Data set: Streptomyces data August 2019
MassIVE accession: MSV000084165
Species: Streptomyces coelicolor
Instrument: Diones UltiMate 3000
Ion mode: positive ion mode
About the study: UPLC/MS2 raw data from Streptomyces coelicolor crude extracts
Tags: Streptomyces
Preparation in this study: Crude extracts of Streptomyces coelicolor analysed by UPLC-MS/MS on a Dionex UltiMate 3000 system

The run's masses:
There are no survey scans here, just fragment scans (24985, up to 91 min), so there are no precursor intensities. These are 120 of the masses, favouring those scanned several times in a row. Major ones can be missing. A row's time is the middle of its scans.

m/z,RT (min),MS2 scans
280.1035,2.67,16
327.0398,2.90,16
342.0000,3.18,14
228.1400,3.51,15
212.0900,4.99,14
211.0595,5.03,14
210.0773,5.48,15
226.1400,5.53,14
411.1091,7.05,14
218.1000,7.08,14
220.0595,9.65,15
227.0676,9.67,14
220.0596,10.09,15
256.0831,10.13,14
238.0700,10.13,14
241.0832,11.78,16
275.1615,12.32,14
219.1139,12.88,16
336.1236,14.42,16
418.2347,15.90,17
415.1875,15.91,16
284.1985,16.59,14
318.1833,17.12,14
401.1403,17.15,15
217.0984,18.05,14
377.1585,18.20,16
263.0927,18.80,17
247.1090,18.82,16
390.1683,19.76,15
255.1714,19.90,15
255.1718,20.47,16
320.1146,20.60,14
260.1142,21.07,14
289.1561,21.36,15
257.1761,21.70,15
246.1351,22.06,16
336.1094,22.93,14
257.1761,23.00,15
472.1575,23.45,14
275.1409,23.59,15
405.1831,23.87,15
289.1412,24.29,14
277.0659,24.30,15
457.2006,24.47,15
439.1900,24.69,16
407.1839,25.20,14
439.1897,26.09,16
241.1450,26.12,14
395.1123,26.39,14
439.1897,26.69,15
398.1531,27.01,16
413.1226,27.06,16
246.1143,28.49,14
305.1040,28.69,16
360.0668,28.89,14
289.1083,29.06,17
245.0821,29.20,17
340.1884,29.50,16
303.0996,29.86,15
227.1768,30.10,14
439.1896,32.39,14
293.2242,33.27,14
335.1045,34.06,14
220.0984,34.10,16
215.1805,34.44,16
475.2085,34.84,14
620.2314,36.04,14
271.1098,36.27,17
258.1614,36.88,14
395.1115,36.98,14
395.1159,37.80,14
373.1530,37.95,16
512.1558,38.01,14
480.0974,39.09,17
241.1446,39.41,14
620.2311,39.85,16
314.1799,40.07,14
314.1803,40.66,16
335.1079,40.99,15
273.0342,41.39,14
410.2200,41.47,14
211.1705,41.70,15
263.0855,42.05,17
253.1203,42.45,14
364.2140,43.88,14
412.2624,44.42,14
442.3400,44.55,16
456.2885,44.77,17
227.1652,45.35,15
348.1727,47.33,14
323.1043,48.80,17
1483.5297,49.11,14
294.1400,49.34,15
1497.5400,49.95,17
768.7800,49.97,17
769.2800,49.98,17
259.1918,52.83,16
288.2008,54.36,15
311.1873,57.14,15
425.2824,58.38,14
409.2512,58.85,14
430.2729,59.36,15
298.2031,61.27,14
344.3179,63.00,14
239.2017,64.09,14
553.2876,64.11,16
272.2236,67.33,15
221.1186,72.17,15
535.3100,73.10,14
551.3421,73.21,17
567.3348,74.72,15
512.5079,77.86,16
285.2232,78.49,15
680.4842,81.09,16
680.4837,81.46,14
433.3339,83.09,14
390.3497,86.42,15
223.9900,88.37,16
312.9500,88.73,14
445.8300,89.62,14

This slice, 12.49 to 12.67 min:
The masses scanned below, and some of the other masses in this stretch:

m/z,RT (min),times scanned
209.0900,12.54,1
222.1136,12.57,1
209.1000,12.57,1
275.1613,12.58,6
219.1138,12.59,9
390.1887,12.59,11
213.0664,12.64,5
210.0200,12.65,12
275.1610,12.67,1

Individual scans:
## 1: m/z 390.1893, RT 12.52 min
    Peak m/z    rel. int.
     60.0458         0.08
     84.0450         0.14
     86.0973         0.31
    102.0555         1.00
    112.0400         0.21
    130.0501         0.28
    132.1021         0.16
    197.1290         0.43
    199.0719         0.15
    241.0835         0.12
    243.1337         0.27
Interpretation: Fragment formulas: 197.1290 C10H17N2O2+, 102.0555 C4H8NO2+. C16H28N3O8+; most likely C16H27N3O8 as [M+H]+. No structure assigned.

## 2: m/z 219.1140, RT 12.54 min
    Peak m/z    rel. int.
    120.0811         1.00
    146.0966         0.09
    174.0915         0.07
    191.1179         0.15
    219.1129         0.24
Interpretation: Fragments: 191.1179 C11H15N2O+, 174.0915 C11H12NO+, 146.0966 C10H12N+, 120.0811 C8H10N+. Ion formula C12H15N2O2+; adduct and structure open.
Possible structures for C12H14N2O2 [M+H]+ (probability):
- Cyclo(L-Phe-Ala), CC1NC(=O)C(Cc2ccccc2)NC1=O: 0.46
- not listed: 0.54

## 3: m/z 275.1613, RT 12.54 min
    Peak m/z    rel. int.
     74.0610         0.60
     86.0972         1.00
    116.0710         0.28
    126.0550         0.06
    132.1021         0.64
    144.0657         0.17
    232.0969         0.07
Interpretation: Fragments: 132.1021 C6H14NO2+, 116.0710 C5H10NO2+, 86.0972 C5H12N+, 74.0610 C3H8NO+. C12H23N2O5+; most likely C12H22N2O5 as [M+H]+. No structure assigned.

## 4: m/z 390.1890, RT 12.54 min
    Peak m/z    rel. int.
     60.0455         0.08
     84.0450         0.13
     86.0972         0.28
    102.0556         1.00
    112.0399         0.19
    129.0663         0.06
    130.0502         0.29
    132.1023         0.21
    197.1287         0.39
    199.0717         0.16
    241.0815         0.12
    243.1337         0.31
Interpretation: Fragment formulas: 243.1337 C11H19N2O4+, 197.1287 C10H17N2O2+, 102.0556 C4H8NO2+. C16H28N3O8+; most likely C16H27N3O8 as [M+H]+. No structure assigned.

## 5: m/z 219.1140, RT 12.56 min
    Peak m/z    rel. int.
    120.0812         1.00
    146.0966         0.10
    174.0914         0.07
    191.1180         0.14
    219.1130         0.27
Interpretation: Fragments: 191.1180 C11H15N2O+, 120.0812 C8H10N+. Ion formula C12H15N2O2+; adduct and structure open.
Possible structures for C12H14N2O2 [M+H]+ (probability):
- Cyclo(L-Phe-Ala), CC1NC(=O)C(Cc2ccccc2)NC1=O: 0.46
- not listed: 0.54

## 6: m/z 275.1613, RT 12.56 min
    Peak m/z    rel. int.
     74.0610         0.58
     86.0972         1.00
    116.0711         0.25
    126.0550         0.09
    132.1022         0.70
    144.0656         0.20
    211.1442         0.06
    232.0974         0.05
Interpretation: Assigned product ions: 132.1022 C6H14NO2+, 86.0972 C5H12N+. C12H23N2O5+; most likely C12H22N2O5 as [M+H]+. No structure assigned. Likely class: Carboxylic acids and derivatives.

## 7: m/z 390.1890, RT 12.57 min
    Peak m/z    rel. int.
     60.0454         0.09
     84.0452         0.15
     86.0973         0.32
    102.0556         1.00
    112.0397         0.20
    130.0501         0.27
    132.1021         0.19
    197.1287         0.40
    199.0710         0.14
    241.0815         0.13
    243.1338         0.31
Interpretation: Fragments: 197.1287 C10H17N2O2+, 102.0556 C4H8NO2+. C16H28N3O8+; most likely C16H27N3O8 as [M+H]+. No structure assigned.

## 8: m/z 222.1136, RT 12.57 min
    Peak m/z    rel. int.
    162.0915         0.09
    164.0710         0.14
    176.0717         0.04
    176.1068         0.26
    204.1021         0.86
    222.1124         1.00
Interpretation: Assigned ions: 204.1021 C12H14NO2+, 176.1068 C11H14NO+, 176.0717 C10H10NO2+, 164.0710 C9H10NO2+, 162.0915 C10H12NO+. C12H16NO3+; most likely C12H15NO3 as [M+H]+. No structure assigned.

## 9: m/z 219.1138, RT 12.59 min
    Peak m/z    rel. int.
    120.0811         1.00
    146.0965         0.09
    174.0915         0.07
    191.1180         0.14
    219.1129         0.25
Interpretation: Assigned ions: 191.1180 C11H15N2O+, 174.0915 C11H12NO+, 146.0965 C10H12N+, 120.0811 C8H10N+. Ion formula C12H15N2O2+; adduct and structure open.
Possible structures for C12H14N2O2 [M+H]+ (probability):
- Cyclo(L-Phe-Ala), CC1NC(=O)C(Cc2ccccc2)NC1=O: 0.46
- not listed: 0.54

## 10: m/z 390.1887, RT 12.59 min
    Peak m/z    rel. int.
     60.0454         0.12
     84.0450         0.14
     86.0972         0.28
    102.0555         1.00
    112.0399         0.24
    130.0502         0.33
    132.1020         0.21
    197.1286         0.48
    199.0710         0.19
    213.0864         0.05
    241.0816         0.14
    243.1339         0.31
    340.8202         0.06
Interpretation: Assigned product ions: 197.1286 C10H17N2O2+, 130.0502 C5H8NO3+, 102.0555 C4H8NO2+. C16H28N3O8+; most likely C16H27N3O8 as [M+H]+. No structure assigned.

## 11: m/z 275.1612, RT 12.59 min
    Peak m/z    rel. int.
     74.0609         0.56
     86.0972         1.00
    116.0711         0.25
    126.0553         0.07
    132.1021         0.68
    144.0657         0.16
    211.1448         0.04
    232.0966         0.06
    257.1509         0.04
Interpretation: Assigned product ions: 132.1021 C6H14NO2+, 116.0711 C5H10NO2+, 86.0972 C5H12N+, 74.0609 C3H8NO+. C12H23N2O5+; most likely C12H22N2O5 as [M+H]+. No structure assigned.

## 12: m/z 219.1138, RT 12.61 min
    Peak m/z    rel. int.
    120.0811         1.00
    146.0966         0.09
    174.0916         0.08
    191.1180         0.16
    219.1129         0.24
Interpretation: Ion formula C12H15N2O2+; adduct and structure open.
Possible structures for C12H14N2O2 [M+H]+ (probability):
- Cyclo(L-Phe-Ala), CC1NC(=O)C(Cc2ccccc2)NC1=O: 0.46
- not listed: 0.54

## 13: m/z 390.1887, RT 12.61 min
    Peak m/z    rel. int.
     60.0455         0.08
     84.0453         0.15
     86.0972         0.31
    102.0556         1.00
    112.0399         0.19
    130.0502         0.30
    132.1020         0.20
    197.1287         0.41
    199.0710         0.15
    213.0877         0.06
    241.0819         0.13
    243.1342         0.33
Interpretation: Peaks explained: 243.1342 C11H19N2O4+, 197.1287 C10H17N2O2+, 102.0556 C4H8NO2+, 86.0972 C5H12N+. C16H28N3O8+; most likely C16H27N3O8 as [M+H]+. No structure assigned.

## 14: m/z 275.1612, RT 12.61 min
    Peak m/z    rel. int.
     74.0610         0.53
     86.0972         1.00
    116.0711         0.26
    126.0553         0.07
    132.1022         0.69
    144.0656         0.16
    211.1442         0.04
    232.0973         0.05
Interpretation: Assigned product ions: 132.1022 C6H14NO2+, 116.0711 C5H10NO2+, 86.0972 C5H12N+, 74.0610 C3H8NO+. C12H23N2O5+; most likely C12H22N2O5 as [M+H]+. No structure assigned.

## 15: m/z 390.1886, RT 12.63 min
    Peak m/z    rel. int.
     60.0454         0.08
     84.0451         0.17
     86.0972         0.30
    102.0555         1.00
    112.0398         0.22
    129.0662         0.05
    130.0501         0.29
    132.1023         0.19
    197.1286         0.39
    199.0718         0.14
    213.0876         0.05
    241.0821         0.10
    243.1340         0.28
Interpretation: Fragments: 197.1286 C10H17N2O2+, 102.0555 C4H8NO2+, 86.0972 C5H12N+. C16H28N3O8+; most likely C16H27N3O8 as [M+H]+. No structure assigned.

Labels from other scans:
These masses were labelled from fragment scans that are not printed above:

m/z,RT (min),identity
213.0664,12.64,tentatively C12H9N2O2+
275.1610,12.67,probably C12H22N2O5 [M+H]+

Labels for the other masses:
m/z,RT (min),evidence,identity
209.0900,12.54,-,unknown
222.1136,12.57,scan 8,probably C12H15NO3 [M+H]+
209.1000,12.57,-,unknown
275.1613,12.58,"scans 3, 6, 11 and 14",probably C12H22N2O5 [M+H]+
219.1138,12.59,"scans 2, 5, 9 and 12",C12H15N2O2+
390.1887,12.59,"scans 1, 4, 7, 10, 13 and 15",probably C16H27N3O8 [M+H]+
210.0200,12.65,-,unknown